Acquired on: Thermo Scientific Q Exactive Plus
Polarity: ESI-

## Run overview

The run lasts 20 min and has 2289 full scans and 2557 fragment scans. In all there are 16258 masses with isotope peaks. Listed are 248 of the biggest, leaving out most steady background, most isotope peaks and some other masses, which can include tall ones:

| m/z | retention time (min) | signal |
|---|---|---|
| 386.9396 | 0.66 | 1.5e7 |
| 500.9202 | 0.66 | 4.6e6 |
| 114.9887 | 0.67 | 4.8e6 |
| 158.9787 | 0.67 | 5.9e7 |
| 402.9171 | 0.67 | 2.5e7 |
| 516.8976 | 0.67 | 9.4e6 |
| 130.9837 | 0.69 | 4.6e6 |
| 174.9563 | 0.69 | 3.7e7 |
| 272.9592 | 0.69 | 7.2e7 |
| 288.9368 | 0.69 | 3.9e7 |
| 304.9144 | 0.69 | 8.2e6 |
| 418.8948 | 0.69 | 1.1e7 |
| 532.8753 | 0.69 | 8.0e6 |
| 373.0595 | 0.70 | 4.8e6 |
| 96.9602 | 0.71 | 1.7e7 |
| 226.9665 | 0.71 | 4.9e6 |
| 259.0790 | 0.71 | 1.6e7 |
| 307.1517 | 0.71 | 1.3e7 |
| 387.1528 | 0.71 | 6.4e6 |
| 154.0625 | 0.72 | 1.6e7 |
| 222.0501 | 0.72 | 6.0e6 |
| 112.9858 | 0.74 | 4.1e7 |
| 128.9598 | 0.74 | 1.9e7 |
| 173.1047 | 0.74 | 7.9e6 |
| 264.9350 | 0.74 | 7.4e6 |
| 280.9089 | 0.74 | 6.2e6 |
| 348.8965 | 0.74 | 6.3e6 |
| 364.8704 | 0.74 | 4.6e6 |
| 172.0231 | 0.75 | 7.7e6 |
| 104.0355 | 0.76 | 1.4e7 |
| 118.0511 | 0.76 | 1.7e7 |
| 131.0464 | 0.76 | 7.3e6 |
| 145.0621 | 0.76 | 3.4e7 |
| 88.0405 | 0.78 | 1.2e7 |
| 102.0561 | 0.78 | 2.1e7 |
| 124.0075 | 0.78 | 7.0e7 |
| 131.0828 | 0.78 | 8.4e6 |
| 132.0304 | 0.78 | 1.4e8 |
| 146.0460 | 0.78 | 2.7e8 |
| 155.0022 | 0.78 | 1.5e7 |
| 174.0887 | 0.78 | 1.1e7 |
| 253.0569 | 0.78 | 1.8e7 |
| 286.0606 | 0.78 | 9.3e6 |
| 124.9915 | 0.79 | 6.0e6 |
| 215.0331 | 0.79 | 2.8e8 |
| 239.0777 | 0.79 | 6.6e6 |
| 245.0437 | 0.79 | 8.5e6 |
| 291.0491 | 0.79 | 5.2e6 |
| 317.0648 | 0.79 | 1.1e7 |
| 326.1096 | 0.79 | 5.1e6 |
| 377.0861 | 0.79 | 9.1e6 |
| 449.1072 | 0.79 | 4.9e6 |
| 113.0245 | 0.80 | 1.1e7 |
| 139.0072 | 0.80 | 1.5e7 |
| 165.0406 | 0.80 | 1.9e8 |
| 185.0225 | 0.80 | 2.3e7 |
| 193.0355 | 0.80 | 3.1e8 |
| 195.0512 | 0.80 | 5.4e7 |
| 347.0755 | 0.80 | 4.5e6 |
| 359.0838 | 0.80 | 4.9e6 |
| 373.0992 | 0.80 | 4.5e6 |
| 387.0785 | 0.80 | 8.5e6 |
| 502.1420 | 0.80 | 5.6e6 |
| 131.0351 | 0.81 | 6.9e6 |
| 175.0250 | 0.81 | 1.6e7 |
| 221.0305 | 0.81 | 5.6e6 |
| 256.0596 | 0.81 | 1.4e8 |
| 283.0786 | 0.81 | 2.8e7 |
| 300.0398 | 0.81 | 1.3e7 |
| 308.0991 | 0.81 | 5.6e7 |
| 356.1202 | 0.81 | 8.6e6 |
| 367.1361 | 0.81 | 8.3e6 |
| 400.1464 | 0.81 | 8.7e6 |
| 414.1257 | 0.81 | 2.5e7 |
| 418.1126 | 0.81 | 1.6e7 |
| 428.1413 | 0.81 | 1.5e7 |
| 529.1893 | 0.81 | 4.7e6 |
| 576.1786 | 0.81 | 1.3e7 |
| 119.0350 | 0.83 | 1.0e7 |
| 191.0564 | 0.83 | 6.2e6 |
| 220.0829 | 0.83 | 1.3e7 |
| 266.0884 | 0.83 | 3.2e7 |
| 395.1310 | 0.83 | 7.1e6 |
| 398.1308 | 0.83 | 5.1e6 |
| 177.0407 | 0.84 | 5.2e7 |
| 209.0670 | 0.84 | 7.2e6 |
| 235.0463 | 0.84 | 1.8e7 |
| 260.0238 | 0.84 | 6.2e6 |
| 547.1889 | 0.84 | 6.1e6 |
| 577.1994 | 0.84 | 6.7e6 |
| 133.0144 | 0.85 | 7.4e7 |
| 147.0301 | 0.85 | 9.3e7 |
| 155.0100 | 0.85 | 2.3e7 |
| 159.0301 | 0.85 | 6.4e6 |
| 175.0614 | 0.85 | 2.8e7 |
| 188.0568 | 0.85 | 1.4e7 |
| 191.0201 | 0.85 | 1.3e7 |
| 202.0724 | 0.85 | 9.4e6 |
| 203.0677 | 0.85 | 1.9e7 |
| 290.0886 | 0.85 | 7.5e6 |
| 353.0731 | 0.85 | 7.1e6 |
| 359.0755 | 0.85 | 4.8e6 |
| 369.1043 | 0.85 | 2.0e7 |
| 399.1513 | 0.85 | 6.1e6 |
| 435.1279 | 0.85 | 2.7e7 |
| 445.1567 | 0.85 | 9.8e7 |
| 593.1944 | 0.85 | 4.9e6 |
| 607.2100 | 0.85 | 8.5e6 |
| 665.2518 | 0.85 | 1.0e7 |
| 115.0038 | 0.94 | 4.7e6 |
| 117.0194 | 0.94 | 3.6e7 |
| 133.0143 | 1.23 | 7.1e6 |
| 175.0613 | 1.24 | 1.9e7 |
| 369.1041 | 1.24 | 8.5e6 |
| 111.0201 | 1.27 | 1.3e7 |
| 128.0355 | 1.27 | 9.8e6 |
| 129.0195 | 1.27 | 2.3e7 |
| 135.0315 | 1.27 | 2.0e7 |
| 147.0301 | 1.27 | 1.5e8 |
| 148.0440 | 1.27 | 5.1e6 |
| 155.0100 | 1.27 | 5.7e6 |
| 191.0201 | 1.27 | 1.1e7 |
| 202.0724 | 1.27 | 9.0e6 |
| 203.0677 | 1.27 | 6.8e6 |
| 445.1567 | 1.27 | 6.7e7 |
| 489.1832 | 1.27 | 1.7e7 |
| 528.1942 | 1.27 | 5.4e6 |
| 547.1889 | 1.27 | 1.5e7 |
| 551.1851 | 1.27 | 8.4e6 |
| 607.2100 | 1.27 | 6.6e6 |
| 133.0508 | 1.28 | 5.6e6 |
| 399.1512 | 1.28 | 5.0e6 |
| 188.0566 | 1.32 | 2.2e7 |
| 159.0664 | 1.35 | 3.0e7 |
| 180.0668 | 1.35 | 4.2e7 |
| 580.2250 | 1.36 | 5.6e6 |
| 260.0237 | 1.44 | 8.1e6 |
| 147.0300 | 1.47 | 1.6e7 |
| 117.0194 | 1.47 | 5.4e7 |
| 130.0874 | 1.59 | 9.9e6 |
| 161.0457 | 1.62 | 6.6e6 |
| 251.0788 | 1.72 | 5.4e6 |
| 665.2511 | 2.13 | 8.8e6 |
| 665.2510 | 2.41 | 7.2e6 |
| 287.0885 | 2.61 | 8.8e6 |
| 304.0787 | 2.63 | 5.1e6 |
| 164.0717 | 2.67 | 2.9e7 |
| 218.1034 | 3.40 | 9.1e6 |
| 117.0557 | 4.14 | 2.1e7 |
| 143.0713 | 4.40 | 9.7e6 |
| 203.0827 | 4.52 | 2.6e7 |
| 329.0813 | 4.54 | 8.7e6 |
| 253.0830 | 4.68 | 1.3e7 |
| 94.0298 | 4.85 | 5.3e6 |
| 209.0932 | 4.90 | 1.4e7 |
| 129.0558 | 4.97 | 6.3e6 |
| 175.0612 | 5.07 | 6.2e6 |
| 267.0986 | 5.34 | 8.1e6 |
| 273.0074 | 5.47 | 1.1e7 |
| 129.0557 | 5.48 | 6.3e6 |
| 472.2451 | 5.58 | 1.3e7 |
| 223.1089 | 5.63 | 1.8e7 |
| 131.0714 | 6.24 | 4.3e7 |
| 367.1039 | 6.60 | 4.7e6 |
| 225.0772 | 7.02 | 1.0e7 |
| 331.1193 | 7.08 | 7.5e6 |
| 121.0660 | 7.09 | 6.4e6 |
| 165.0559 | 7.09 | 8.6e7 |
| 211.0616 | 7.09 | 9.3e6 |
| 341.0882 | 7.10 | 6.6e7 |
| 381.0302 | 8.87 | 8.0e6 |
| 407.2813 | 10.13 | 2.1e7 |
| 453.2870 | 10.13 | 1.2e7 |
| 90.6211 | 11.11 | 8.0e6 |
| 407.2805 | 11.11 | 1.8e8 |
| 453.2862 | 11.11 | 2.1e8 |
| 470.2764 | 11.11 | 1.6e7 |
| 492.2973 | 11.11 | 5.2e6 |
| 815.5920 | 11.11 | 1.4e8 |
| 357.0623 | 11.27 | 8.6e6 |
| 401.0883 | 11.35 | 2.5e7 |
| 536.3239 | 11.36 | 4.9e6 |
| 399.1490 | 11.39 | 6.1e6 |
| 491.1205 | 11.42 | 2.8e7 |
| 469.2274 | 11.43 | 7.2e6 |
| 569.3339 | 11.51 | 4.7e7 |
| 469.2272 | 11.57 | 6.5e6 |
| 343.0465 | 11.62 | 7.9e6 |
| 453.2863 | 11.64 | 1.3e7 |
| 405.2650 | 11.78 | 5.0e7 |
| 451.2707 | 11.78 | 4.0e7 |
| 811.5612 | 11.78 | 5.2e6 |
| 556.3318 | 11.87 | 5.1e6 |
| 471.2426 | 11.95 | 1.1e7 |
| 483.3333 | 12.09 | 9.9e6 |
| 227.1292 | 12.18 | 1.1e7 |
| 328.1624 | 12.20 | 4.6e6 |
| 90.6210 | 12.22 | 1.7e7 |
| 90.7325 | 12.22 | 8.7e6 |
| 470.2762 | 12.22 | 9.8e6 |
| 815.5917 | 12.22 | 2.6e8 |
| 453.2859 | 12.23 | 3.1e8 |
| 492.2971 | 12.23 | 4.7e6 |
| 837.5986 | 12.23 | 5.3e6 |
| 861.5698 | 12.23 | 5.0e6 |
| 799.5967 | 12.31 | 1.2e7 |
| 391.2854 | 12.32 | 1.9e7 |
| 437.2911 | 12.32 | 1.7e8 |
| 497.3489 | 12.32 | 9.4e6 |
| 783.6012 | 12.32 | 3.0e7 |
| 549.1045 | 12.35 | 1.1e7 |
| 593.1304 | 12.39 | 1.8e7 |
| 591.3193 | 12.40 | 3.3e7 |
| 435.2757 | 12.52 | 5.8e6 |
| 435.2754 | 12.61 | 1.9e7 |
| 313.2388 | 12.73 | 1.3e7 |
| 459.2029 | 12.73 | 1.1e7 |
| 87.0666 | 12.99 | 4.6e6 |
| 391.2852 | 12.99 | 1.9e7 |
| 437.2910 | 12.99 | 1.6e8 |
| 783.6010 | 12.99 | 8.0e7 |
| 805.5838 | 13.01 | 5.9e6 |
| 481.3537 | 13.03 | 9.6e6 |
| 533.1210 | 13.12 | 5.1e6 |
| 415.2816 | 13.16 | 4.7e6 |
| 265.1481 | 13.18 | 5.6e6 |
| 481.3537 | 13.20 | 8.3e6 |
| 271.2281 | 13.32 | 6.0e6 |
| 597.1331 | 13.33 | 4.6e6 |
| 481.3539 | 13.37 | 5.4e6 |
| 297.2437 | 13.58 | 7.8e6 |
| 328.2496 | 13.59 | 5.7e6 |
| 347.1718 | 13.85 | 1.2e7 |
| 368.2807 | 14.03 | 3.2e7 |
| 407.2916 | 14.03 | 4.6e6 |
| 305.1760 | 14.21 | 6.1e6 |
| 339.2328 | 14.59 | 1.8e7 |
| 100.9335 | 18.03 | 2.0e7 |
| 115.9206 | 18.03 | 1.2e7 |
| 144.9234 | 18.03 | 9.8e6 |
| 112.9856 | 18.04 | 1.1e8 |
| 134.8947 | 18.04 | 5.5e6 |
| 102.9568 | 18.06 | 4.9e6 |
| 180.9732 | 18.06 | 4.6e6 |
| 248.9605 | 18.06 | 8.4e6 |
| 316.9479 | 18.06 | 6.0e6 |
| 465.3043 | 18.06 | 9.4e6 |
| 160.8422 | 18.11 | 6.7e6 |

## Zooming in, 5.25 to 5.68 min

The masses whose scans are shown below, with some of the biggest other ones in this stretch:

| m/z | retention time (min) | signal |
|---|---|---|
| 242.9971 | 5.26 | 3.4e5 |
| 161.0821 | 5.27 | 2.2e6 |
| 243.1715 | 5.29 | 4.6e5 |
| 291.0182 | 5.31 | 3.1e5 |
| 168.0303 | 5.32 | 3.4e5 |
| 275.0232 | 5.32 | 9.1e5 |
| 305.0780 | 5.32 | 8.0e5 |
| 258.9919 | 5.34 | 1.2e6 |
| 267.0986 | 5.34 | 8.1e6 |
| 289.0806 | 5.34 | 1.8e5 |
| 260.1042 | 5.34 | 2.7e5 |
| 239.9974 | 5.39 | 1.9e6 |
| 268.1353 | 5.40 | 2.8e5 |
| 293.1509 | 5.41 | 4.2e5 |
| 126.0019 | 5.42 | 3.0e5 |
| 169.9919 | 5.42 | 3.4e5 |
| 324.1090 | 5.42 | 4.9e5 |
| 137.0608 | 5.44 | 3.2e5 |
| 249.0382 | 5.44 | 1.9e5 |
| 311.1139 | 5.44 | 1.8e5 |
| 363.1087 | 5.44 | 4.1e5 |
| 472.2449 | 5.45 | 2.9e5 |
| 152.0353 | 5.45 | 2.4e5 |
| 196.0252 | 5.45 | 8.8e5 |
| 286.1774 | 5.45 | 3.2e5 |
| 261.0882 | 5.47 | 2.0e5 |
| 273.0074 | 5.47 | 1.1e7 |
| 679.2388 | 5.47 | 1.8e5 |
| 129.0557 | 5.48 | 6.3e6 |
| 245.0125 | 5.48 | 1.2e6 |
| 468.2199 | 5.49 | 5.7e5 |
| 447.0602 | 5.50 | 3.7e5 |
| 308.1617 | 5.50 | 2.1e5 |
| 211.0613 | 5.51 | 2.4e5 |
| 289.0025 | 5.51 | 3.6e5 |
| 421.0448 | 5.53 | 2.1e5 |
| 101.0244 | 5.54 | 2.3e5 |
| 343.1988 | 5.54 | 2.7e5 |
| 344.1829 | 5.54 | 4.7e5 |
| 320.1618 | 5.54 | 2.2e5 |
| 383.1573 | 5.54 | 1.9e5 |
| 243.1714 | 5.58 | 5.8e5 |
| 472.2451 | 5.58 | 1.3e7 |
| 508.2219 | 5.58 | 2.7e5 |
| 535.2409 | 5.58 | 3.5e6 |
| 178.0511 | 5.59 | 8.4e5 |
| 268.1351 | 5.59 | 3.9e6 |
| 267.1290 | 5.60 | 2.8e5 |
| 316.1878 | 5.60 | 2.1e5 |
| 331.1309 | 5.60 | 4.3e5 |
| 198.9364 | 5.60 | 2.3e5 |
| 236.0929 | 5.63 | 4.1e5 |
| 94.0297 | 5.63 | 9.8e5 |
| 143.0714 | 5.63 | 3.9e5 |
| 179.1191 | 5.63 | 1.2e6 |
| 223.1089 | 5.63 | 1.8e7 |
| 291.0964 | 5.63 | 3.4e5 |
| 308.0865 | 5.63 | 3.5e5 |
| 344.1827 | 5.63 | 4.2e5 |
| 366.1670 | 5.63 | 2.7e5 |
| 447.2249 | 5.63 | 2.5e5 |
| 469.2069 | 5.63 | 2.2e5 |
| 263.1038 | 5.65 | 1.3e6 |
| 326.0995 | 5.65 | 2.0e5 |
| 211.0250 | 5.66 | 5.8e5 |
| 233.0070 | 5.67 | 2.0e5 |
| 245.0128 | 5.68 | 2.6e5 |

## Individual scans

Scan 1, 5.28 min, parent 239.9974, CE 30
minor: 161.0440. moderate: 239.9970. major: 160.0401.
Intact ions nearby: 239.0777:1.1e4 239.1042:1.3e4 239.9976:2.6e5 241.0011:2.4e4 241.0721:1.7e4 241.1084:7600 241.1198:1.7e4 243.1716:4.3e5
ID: C9H6NO5S-; most likely C9H7NO5S as [M-H]-. No structure assigned.
Annotated peaks: m/z 160.0401 C9H6NO2- (loss of SO3); m/z 239.9970 C9H6NO5S- (precursor)

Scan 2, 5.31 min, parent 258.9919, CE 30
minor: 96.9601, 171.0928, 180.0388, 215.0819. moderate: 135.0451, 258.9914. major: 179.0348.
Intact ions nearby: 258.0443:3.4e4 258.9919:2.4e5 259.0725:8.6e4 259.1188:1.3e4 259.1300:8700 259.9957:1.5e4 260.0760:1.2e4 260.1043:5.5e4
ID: C9H7O7S-; most likely C9H8O7S as [M-H]-. No structure assigned.
Annotated peaks: m/z 96.9601 HO4S- (loss of C9H6O3); m/z 135.0451 C8H7O2- (loss of CO5S); m/z 179.0348 C9H7O4- (loss of SO3); m/z 258.9914 C9H7O7S- (precursor)

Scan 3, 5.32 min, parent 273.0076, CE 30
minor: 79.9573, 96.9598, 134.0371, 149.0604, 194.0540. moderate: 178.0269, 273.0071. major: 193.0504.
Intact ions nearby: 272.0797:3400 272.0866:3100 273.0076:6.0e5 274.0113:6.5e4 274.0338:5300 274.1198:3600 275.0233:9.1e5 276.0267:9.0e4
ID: C10H9O7S-; most likely C10H10O7S as [M-H]-. No structure assigned. Class: Cinnamic acids and derivatives.
Candidates for C10H10O7S [M-H]-, with the chance of each: ferulic acid 4-sulfate, COc1cc(C=CC(=O)O)ccc1OS(=O)(=O)O (0.48); Isoferulic acid 3-sulfate, COc1ccc(C=CC(=O)O)cc1OS(=O)(=O)O (0.09); not listed (0.43)
Annotated peaks: m/z 96.9598 HO4S- (loss of C10H8O3); m/z 134.0371 C8H6O2-•; m/z 149.0604 C9H9O2- (loss of CO5S); m/z 178.0269 C9H6O4-•; m/z 193.0504 C10H9O4- (loss of SO3); m/z 273.0071 C10H9O7S- (precursor)

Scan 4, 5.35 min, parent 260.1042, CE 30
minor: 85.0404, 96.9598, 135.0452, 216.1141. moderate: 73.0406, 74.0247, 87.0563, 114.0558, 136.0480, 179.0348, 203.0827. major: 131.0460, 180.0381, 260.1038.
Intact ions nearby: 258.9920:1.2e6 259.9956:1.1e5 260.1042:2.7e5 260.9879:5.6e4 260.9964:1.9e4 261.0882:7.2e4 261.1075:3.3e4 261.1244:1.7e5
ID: [M-H]- of C13H15N3O3; probably Glycyl-tryptophan, NCC(=O)NC(Cc1c[nH]c2ccccc12)C(=O)O or a near isomer. Class: Carboxylic acids and derivatives.
Annotated peaks: m/z 73.0406 C2H5N2O- (loss of C11H9NO2); m/z 74.0247 C2H4NO2- (loss of C11H10N2O); m/z 85.0404 C3H5N2O- (loss of C10H9NO2); m/z 87.0563 C3H7N2O- (loss of C10H7NO2); m/z 114.0558 C5H8NO2- (loss of C8H6N2O); m/z 131.0460 C4H7N2O3- (loss of C9H7N); m/z 135.0452 C8H7O2- (loss of C5H7N3O); m/z 203.0827 C11H11N2O2- (loss of C2H3NO); m/z 216.1141 C12H14N3O- (loss of CO2); m/z 260.1038 C13H14N3O3- (precursor)

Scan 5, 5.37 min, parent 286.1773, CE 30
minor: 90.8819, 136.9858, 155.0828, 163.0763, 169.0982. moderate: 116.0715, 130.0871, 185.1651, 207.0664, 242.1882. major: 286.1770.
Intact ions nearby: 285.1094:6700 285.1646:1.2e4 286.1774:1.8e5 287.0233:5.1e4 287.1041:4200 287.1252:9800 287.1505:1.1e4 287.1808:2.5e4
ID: C13H24N3O4-; most likely C13H25N3O4 as [M-H]-. No structure assigned.
Candidates for C13H25N3O4 [M-H]-, with the chance of each: Gly-Ile-Val, CCC(C)C(NC(=O)CN)C(=O)NC(C(=O)O)C(C)C (0.07); Gly-Leu-Val, CC(C)CC(NC(=O)CN)C(=O)NC(C(=O)O)C(C)C (0.04); not listed (0.89)
Annotated peaks: m/z 116.0715 C5H10NO2- (loss of C8H14N2O2); m/z 130.0871 C6H12NO2- (loss of C7H12N2O2); m/z 155.0828 C7H11N2O2- (loss of C6H13NO2); m/z 163.0763 C10H11O2-; m/z 169.0982 C8H13N2O2- (loss of C5H11NO2); m/z 185.1651 C10H21N2O- (loss of C3H3NO3); m/z 242.1882 C12H24N3O2- (loss of CO2); m/z 286.1770 C13H24N3O4- (precursor)

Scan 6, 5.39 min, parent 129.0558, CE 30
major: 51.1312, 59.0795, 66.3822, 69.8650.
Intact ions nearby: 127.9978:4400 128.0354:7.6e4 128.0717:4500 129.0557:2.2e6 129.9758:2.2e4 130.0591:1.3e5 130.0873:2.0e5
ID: Composition C6H9O3-; not identified further. A better scan would help confirm this. Much of the strong signal is not assigned to this ion.

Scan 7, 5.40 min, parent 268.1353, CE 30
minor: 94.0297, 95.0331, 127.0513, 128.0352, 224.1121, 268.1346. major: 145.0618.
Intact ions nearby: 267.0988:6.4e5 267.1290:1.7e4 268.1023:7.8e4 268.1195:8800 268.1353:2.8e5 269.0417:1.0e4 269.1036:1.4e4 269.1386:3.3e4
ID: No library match. No confident formula.

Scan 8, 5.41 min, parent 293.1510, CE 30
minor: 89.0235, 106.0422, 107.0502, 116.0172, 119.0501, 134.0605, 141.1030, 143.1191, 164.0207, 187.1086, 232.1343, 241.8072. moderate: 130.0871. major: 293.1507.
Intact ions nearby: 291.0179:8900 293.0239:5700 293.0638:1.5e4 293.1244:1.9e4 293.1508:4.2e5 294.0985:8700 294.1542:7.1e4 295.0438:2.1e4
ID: Tentatively H-Tyr-Leu-OH, CC(C)CC(NC(=O)C(N)Cc1ccc(O)cc1)C(=O)O or a related isomer (C15H22N2O4, [M-H]-). Class: Carboxylic acids and derivatives.
Annotated peaks: m/z 107.0502 C7H7O- (loss of C8H14N2O3); m/z 119.0501 C8H7O- (loss of C7H14N2O3); m/z 130.0871 C6H12NO2- (loss of C9H9NO2); m/z 134.0605 C8H8NO- (loss of C7H13NO3); m/z 141.1030 C7H13N2O- (loss of C8H8O3); m/z 187.1086 C8H15N2O3- (loss of C7H6O); m/z 232.1343 C14H18NO2- (loss of CH3NO2); m/z 293.1507 C15H21N2O4- (precursor)

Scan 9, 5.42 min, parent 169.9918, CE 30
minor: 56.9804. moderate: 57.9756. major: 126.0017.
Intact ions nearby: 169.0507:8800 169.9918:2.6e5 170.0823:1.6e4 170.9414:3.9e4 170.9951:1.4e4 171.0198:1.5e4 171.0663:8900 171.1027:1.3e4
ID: C6H4NO3S-; most likely C6H5NO3S as [M-H]-. No structure assigned.
Candidates for C6H5NO3S [M-H]-, with the chance of each: 2-acetyl-1,3-thiazole-4-carboxylic acid, CC(=O)c1nc(C(=O)O)cs1 (0.23); 5-acetyl-1,3-thiazole-2-carboxylic acid, CC(=O)c1cnc(C(=O)O)s1 (0.04); 2-acetyl-1,3-thiazole-5-carboxylic acid, CC(=O)c1ncc(C(=O)O)s1 (0.03); not listed (0.70)
Annotated peaks: m/z 56.9804 C2HS- (loss of C4H3NO3); m/z 57.9756 CNS- (loss of C5H4O3); m/z 126.0017 C5H4NOS- (loss of CO2)

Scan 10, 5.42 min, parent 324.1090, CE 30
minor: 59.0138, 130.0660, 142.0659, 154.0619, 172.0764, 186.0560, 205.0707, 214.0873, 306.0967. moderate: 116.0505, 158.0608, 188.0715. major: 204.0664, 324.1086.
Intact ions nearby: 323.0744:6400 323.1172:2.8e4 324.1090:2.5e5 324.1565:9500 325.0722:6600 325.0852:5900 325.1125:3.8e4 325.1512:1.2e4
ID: C15H18NO7-; most likely C15H19NO7 as [M-H]-. No structure assigned.
Candidates for C15H19NO7 [M-H]-, with the chance of each: O=C(O)C(O)(Cc1c[nH]c2ccccc12)C(O)C(O)C(O)CO (in silico) (0.12); not listed (0.88)
Annotated peaks: m/z 59.0138 C2H3O2-; m/z 116.0505 C8H6N-; m/z 142.0659 C10H8N- (loss of C5H10O7); m/z 158.0608 C10H8NO- (loss of C5H10O6); m/z 172.0764 C11H10NO- (loss of C4H8O6); m/z 186.0560 C11H8NO2- (loss of C4H10O5); m/z 188.0715 C11H10NO2- (loss of C4H8O5); m/z 204.0664 C11H10NO3- (loss of C4H8O4); m/z 214.0873 C13H12NO2- (loss of C2H6O5); m/z 324.1086 C15H18NO7- (precursor)

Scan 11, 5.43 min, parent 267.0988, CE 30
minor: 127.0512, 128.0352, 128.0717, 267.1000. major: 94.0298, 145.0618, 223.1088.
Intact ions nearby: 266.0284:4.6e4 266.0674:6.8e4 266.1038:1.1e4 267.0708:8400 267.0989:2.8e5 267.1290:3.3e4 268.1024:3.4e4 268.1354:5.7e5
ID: C12H15N2O5-; most likely C12H16N2O5 as [M-H]-. No structure assigned.
Candidates for C12H16N2O5 [M-H]-, with the chance of each: NC(CCCCn1cc(C(=O)O)ccc1=O)C(=O)O (0.18); NC(CCCCn1c(C=O)ccc1C(=O)O)C(=O)O (in silico) (0.15); not listed (0.67)
Annotated peaks: m/z 94.0298 C5H4NO- (loss of C7H11NO4); m/z 127.0512 C5H7N2O2- (loss of C7H8O3); m/z 128.0352 C5H6NO3- (loss of C7H9NO2); m/z 128.0717 C6H10NO2- (loss of C6H5NO3); m/z 145.0618 C5H9N2O3- (loss of C7H6O2); m/z 223.1088 C11H15N2O3- (loss of CO2); m/z 267.1000 C12H15N2O5- (precursor)

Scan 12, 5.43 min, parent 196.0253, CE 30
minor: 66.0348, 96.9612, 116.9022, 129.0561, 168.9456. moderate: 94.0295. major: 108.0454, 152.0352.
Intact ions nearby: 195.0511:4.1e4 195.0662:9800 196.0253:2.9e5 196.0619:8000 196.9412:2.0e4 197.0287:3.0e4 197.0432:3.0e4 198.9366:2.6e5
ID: C8H6NO5-; most likely C8H7NO5 as [M-H]-. No structure assigned.
Annotated peaks: m/z 66.0348 C4H4N- (loss of C4H2O5); m/z 94.0295 C5H4NO- (loss of C3H2O4); m/z 108.0454 C6H6NO- (loss of C2O4); m/z 152.0352 C7H6NO3- (loss of CO2)

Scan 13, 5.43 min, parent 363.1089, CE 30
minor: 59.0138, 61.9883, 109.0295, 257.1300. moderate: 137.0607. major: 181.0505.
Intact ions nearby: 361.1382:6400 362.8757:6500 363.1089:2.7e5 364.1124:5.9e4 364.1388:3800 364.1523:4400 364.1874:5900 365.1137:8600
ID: Composition C18H19O8-; not identified further.
Annotated peaks: m/z 59.0138 C2H3O2-; m/z 109.0295 C6H5O2-; m/z 137.0607 C8H9O2-; m/z 181.0505 C9H9O4- (loss of C9H10O4)

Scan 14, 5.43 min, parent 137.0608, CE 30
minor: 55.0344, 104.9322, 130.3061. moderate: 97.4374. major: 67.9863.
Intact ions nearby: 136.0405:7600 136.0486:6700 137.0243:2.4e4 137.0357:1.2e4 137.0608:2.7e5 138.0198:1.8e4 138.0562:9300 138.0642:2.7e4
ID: Appears at about the same time as scan 13, which has this ion among its fragments, so it may be a piece broken off in the ion source. Going by this scan only: Best ion formula, uncertain: C8H9O2-. Much of the strong signal is not assigned to this ion.

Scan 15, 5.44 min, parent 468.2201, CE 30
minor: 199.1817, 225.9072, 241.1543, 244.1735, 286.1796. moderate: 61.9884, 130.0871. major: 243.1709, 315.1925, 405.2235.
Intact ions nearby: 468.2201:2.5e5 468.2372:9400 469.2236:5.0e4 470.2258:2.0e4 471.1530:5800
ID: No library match. Candidate ion formulas, none certain: C18H34N3O11-, score 0.85. Under C18H34N3O11-: fragments: 315.1925 C15H27N2O5-, 243.1709 C12H23N2O3-, 199.1817 C11H23N2O-, 130.0871 C6H12NO2-.

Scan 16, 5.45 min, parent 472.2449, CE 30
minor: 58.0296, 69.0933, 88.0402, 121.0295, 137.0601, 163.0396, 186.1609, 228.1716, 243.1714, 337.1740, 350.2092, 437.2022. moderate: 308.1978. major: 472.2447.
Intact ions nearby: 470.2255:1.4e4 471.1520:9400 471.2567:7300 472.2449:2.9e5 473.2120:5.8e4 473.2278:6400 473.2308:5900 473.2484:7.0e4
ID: [M-H]- of C25H35N3O6; best candidate, uncertain: Di-dihydrocaffeoyl spermidine, O=C(CCc1ccc(O)c(O)c1)NCCCCNCCCNC(=O)CCc1ccc(O)c(O)c1.
Candidates for C25H35N3O6 [M-H]-, with the chance of each: Di-dihydrocaffeoyl spermidine, O=C(CCc1ccc(O)c(O)c1)NCCCCNCCCNC(=O)CCc1ccc(O)c(O)c1 (0.57); NCCCNCCCCN(C(=O)CCc1ccc(O)c(O)c1)C(=O)CCc1ccc(O)c(O)c1 (0.12); NCCCN(CCCCNC(=O)CCc1ccc(O)c(O)c1)C(=O)CCc1ccc(O)c(O)c1 (0.12); NCCCCN(CCCNC(=O)CCc1ccc(O)c(O)c1)C(=O)CCc1ccc(O)c(O)c1 (0.09); not listed (0.10)
Annotated peaks: m/z 58.0296 C2H4NO-; m/z 88.0402 C3H6NO2-; m/z 121.0295 C7H5O2-; m/z 137.0601 C8H9O2-; m/z 163.0396 C9H7O3-; m/z 186.1609 C9H20N3O-; m/z 228.1716 C11H22N3O2-; m/z 243.1714 C12H23N2O3-; m/z 308.1978 C16H26N3O3- (loss of C9H8O3); m/z 350.2092 C18H28N3O4- (loss of C7H6O2); m/z 472.2447 C25H34N3O6- (precursor)

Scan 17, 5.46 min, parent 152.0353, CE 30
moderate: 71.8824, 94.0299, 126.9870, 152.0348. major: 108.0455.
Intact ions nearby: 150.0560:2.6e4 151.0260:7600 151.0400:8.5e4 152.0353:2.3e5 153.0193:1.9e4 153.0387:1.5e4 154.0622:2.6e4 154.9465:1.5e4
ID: Comes out with scan 12, which has this ion among its fragments, so it may be a piece formed before the scan. Without that clue: C7H6NO3-; most likely C7H7NO3 as [M-H]-. No structure assigned.
Annotated peaks: m/z 94.0299 C5H4NO- (loss of C2H2O2); m/z 108.0455 C6H6NO- (loss of CO2); m/z 152.0348 C7H6NO3- (precursor)

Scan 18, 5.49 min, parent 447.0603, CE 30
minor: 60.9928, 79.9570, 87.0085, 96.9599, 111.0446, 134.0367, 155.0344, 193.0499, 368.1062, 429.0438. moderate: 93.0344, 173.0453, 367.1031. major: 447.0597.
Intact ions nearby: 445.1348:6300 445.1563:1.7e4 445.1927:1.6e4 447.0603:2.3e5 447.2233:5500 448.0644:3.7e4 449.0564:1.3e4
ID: C17H19O12S-; most likely C17H20O12S as [M-H]-. No structure assigned. Class: Organooxygen compounds.
Annotated peaks: m/z 60.9928 CHO3-; m/z 87.0085 C3H3O3-; m/z 93.0344 C6H5O-; m/z 96.9599 HO4S-; m/z 111.0446 C6H7O2-; m/z 155.0344 C7H7O4-; m/z 173.0453 C7H9O5-; m/z 193.0499 C10H9O4-; m/z 367.1031 C17H19O9- (loss of SO3); m/z 447.0597 C17H19O12S- (precursor)

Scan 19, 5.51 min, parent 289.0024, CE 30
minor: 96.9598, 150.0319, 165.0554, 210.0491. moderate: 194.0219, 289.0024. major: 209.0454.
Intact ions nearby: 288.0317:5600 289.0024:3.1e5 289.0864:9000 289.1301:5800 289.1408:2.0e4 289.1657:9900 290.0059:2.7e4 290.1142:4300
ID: C10H9O8S-; most likely C10H10O8S as [M-H]-. No structure assigned. Class: Cinnamic acids and derivatives.
Candidates for C10H10O8S [M-H]-, with the chance of each: COc1cc(C=CC(=O)O)cc(O)c1OS(=O)(=O)O (in silico) (0.05); COc1cc(C=CC(=O)O)cc(OS(=O)(=O)O)c1O (in silico) (0.05); not listed (0.90)
Annotated peaks: m/z 96.9598 HO4S- (loss of C10H8O4); m/z 150.0319 C8H6O3-•; m/z 165.0554 C9H9O3- (loss of CO5S); m/z 194.0219 C9H6O5-•; m/z 209.0454 C10H9O5- (loss of SO3); m/z 289.0024 C10H9O8S- (precursor)

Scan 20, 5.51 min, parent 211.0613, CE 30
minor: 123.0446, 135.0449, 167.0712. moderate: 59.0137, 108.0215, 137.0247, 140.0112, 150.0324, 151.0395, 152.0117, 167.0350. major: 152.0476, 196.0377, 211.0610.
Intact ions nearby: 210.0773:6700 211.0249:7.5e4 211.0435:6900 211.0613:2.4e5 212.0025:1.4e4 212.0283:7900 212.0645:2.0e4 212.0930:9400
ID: Composition C10H11O5-; not identified further. Class: Benzene and substituted derivatives.
Annotated peaks: m/z 59.0137 C2H3O2- (loss of C8H8O3); m/z 108.0215 C6H4O2-•; m/z 123.0446 C7H7O2- (loss of C3H4O3); m/z 135.0449 C8H7O2- (loss of C2H4O3); m/z 137.0247 C7H5O3- (loss of C3H6O2); m/z 140.0112 C6H4O4-•; m/z 150.0324 C8H6O3-•; m/z 151.0395 C8H7O3- (loss of C2H4O2); m/z 152.0117 C7H4O4-•; m/z 152.0476 C8H8O3-•; m/z 167.0350 C8H7O4- (loss of C2H4O); m/z 167.0712 C9H11O3- (loss of CO2); m/z 196.0377 C9H8O5-•; m/z 211.0610 C10H11O5- (precursor)

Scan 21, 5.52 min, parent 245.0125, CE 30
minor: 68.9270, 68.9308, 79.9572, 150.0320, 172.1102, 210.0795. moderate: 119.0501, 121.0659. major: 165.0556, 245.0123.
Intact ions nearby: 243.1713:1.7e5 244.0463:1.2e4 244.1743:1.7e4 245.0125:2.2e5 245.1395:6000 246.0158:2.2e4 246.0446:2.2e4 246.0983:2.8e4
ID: C9H9O6S-; most likely C9H10O6S as [M-H]-. No structure assigned.
Candidates for C9H10O6S [M-H]-, with the chance of each: 2-[4-(sulfooxy)phenyl]propanoic acid, CC(C(=O)O)c1ccc(OS(=O)(=O)O)cc1 (0.13); 3-[4-(sulfooxy)phenyl]propanoic acid, O=C(O)CCc1ccc(OS(=O)(=O)O)cc1 (0.12); 3-(3-Hydroxyphenyl)propionic acid sulfate, O=C(O)CCc1cccc(OS(=O)(=O)O)c1 (0.11); not listed (0.64)
Annotated peaks: m/z 119.0501 C8H7O- (loss of CH2O5S); m/z 121.0659 C8H9O- (loss of CO5S); m/z 165.0556 C9H9O3- (loss of SO3); m/z 245.0123 C9H9O6S- (precursor)

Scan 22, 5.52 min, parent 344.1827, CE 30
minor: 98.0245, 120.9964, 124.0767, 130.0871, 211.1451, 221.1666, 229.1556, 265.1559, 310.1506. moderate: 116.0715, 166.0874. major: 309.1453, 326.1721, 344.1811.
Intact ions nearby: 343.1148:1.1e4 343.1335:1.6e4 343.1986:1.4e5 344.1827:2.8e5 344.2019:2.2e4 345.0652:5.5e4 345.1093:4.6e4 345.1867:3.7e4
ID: C15H26N3O6-; most likely C15H27N3O6 as [M-H]-. No structure assigned. Class: Polypeptides.
Candidates for C15H27N3O6 [M-H]-, with the chance of each: Asp-Leu-Val, CC(C)CC(NC(=O)C(N)CC(=O)O)C(=O)NC(C(=O)O)C(C)C (0.08); Asp-Val-Ile, CCC(C)C(NC(=O)C(NC(=O)C(N)CC(=O)O)C(C)C)C(=O)O (0.07); Asp-Val-Leu, CC(C)CC(NC(=O)C(NC(=O)C(N)CC(=O)O)C(C)C)C(=O)O (0.06); Asp-Ile-Val, CCC(C)C(NC(=O)C(N)CC(=O)O)C(=O)NC(C(=O)O)C(C)C (0.04); not listed (0.75)
Annotated peaks: m/z 98.0245 C4H4NO2-; m/z 116.0715 C5H10NO2-; m/z 124.0767 C7H10NO-; m/z 130.0871 C6H12NO2-; m/z 166.0874 C9H12NO2- (loss of C6H14N2O4); m/z 211.1451 C11H19N2O2- (loss of C4H7NO4); m/z 221.1666 C13H21N2O- (loss of C2H5NO5); m/z 229.1556 C11H21N2O3- (loss of C4H5NO3); m/z 265.1559 C14H21N2O3- (loss of CH5NO3); m/z 309.1453 C15H21N2O5- (loss of H2O + NH3); m/z 326.1721 C15H24N3O5- (loss of H2O); m/z 344.1811 C15H26N3O6- (precursor)

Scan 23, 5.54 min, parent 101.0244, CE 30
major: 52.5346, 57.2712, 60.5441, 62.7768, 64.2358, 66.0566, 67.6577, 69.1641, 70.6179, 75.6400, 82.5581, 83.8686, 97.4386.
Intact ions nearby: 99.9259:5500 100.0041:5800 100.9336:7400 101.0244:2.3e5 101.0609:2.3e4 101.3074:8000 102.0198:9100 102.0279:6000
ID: Best ion formula, uncertain: C4H5O3-. Possibly formed in the source. Much of the strong signal is not assigned to this ion.

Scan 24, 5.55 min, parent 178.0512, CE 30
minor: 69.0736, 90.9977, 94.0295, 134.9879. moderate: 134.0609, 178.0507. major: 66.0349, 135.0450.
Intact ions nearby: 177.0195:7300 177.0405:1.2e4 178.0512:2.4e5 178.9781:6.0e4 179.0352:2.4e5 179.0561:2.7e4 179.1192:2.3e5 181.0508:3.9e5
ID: C9H8NO3-; most likely C9H9NO3 as [M-H]-. No structure assigned.
Candidates for C9H9NO3 [M-H]-, with the chance of each: 3-(3,4-dihydroxyphenyl)prop-2-enamide, NC(=O)C=Cc1ccc(O)c(O)c1 (0.08); [C-]#[N+]C1=CC(O)C(C=CC(=O)O)C1 (in silico) (0.03); not listed (0.89)
Annotated peaks: m/z 66.0349 C4H4N- (loss of C5H4O3); m/z 94.0295 C5H4NO- (loss of C4H4O2); m/z 134.0609 C8H8NO- (loss of CO2); m/z 135.0450 C8H7O2- (loss of HNCO); m/z 178.0507 C9H8NO3- (precursor)

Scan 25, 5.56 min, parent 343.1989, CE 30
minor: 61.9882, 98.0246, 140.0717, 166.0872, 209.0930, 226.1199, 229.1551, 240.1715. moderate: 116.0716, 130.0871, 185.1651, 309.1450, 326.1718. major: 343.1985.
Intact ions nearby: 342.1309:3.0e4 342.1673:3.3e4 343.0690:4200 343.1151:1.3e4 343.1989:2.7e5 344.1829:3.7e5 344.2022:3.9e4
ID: Composition C15H27N4O5-; not identified further.
Annotated peaks: m/z 98.0246 C4H4NO2-; m/z 116.0716 C5H10NO2-; m/z 130.0871 C6H12NO2-; m/z 140.0717 C7H10NO2-; m/z 166.0872 C9H12NO2- (loss of C6H15N3O3); m/z 185.1651 C10H21N2O- (loss of C5H6N2O4); m/z 209.0930 C10H13N2O3- (loss of C5H14N2O2); m/z 226.1199 C10H16N3O3- (loss of C5H11NO2); m/z 229.1551 C11H21N2O3- (loss of C4H6N2O2); m/z 240.1715 C12H22N3O2- (loss of C3H5NO3); m/z 326.1718 C15H24N3O5- (loss of NH3); m/z 343.1985 C15H27N4O5- (precursor)

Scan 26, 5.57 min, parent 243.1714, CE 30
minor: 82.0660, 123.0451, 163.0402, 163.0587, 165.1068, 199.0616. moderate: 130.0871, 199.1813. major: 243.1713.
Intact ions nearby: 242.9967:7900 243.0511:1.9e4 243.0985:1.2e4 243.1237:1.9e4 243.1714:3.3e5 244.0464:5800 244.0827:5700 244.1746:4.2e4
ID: Composition C12H23N2O3-; not identified further.
Annotated peaks: m/z 82.0660 C5H8N- (loss of C7H15NO3); m/z 123.0451 C7H7O2-; m/z 130.0871 C6H12NO2- (loss of C6H11NO); m/z 199.1813 C11H23N2O- (loss of CO2); m/z 243.1713 C12H23N2O3- (precursor)

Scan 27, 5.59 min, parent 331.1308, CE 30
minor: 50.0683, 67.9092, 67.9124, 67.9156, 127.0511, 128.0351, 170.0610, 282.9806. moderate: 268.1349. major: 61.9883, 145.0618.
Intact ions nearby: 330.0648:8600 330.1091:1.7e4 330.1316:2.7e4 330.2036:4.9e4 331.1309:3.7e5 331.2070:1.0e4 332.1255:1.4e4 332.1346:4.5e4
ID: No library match. Candidate ion formulas, none certain: C17H19N2O5-, score 0.83. Under C17H19N2O5-: fragment formulas: 145.0618 C5H9N2O3-, 127.0511 C5H7N2O2-.

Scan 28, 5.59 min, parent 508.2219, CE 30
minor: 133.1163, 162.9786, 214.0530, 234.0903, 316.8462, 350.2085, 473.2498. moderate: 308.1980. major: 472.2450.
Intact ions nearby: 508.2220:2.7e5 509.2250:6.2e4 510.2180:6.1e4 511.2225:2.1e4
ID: Tentatively Di-dihydrocaffeoyl spermidine, O=C(CCc1ccc(O)c(O)c1)NCCCCNCCCNC(=O)CCc1ccc(O)c(O)c1 or a related isomer (C25H35N3O6, [M+Cl]-). This ion alone may not settle the call.
Annotated peaks: m/z 234.0903 C10H17ClNO3-; m/z 308.1980 C16H26N3O3-; m/z 350.2085 C18H28N3O4- (loss of C7H7ClO2); m/z 472.2450 C25H34N3O6- (loss of HCl)

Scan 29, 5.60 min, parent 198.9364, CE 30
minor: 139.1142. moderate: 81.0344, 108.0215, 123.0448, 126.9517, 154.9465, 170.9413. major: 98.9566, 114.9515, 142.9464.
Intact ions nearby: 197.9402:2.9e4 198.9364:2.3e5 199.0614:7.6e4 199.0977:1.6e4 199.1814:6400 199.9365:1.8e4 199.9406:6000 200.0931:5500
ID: Likely inorganic or metal-containing ion.

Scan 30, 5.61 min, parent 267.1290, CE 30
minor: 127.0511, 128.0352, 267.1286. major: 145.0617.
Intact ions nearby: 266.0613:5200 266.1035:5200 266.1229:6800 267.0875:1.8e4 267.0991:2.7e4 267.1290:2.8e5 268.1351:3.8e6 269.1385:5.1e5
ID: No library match. No confident formula.

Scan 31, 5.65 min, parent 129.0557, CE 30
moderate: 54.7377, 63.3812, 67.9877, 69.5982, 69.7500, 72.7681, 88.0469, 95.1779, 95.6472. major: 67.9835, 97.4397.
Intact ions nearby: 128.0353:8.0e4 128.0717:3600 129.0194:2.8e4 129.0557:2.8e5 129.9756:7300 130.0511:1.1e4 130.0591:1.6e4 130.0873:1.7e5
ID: Composition C6H9O3-; not identified further. Much of the strong signal is not assigned to this ion.

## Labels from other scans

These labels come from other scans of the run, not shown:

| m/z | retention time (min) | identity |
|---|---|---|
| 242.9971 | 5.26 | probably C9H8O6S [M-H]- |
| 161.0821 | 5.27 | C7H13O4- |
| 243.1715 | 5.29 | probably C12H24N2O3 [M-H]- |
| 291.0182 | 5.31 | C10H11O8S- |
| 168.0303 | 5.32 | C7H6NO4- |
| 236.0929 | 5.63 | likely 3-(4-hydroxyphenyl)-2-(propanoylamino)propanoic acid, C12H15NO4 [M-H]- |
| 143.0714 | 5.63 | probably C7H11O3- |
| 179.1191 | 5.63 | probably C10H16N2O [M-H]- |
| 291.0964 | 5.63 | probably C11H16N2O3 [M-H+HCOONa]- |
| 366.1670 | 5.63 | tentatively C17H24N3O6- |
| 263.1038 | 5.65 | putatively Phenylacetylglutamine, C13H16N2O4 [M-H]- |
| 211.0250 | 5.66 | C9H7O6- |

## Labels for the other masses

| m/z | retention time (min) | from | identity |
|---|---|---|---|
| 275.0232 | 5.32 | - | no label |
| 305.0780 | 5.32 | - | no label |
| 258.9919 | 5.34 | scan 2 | probably C9H8O7S [M-H]- |
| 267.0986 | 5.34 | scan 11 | probably C12H16N2O5 [M-H]- |
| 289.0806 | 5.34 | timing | probably [M+Na-2H]- of the molecule that gives 267.0986 (C12H16N2O5) |
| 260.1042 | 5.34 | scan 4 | likely Glycyl-tryptophan or an isomer, C13H15N3O3 [M-H]- |
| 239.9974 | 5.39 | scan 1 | probably C9H7NO5S [M-H]- |
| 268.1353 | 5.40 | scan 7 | no label |
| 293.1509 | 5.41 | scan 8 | tentatively H-Tyr-Leu-OH or an isomer, C15H22N2O4 [M-H]- |
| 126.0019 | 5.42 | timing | probably an in-source fragment of the molecule that gives 169.9919 (C6H5NO3S) |
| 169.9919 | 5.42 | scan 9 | probably C6H5NO3S [M-H]- |
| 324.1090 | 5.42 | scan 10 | probably C15H19NO7 [M-H]- |
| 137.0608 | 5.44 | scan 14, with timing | C8H9O2-, probably an in-source fragment of the molecule that gives 363.1087 (C18H19O8-) |
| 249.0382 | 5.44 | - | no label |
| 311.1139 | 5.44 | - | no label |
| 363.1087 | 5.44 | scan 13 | C18H19O8- |
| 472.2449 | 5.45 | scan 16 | tentatively Di-dihydrocaffeoyl spermidine, C25H35N3O6 [M-H]- |
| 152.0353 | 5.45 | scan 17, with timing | C7H6NO3-, probably an in-source fragment of the molecule that gives 196.0252 (C8H7NO5) |
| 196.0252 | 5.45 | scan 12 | probably C8H7NO5 [M-H]- |
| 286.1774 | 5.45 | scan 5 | probably C13H25N3O4 [M-H]- |
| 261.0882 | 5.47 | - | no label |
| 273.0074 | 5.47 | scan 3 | probably C10H10O7S [M-H]- |
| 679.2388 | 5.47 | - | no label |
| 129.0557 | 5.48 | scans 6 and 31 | probably C6H9O3- (the spectrum may be mixed) |
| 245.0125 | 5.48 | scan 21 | probably C9H10O6S [M-H]- |
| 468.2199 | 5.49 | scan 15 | no label |
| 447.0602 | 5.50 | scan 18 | probably C17H20O12S [M-H]- |
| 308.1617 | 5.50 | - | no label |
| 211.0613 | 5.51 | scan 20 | C10H11O5- |
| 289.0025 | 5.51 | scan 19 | probably C10H10O8S [M-H]- |
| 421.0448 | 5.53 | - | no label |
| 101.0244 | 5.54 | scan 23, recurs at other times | tentatively C4H5O3- (the spectrum may be mixed) (perhaps background, or a peak's tail) |
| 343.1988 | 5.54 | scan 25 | C15H27N4O5- |
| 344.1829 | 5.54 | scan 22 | probably C15H27N3O6 [M-H]- |
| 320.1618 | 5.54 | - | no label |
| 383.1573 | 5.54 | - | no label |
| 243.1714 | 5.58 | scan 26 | C12H23N2O3- |
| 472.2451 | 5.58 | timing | probably [M-H]- of the molecule that gives 508.2219 (tentatively Di-dihydrocaffeoyl spermidine or an isomer) |
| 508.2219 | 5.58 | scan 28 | tentatively Di-dihydrocaffeoyl spermidine or an isomer, C25H35N3O6 [M+Cl]- |
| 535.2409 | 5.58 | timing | probably [M+NO3]- of the molecule that gives 508.2219 (tentatively Di-dihydrocaffeoyl spermidine or an isomer) |
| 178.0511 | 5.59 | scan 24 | probably C9H9NO3 [M-H]- |
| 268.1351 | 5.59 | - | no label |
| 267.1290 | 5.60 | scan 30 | no label |
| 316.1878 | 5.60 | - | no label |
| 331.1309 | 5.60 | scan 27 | no label |
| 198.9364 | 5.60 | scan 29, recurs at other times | probably an inorganic or metal-containing ion (perhaps background, or a peak's tail) |
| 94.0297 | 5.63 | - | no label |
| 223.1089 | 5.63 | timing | probably [M-H]- of the molecule that gives 291.0964 (C11H16N2O3) |
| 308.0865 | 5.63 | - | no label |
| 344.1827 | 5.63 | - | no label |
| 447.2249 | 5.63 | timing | probably [2M-H]- of the molecule that gives 291.0964 (C11H16N2O3) |
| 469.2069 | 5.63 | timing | probably [2M+Na-2H]- of the molecule that gives 291.0964 (C11H16N2O3) |
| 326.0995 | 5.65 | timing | probably [M+NO3]- of the molecule that gives 263.1038 (putatively Phenylacetylglutamine) |
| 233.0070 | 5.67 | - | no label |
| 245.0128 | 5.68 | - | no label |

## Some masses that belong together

- At 5.34 min, 2 masses probably come from one molecule, C12H16N2O5: 267.0986 [M-H]- and 289.0806 [M+Na-2H]-.
- At 5.42 min, 2 masses probably come from one molecule, C6H5NO3S: 169.9919 [M-H]- and 126.0019 fragment.
- At 5.45 min, 2 masses probably come from one molecule, C8H7NO5: 196.0252 [M-H]- and 152.0353 fragment.
- At 5.58 min, 3 masses probably come from one molecule, tentatively Di-dihydrocaffeoyl spermidine or an isomer (C25H35N3O6): 508.2219 [M+Cl]-, 472.2451 [M-H]- and 535.2409 [M+NO3]-.
- At 5.63 min, 4 masses probably come from one molecule, C11H16N2O3: 291.0964 [M-H+HCOONa]-, 223.1089 [M-H]-, 447.2249 [2M-H]- and 469.2069 [2M+Na-2H]-.
- At 5.65 min, 2 masses probably come from one molecule, putatively Phenylacetylglutamine (C13H16N2O4): 263.1038 [M-H]- and 326.0995 [M+NO3]-.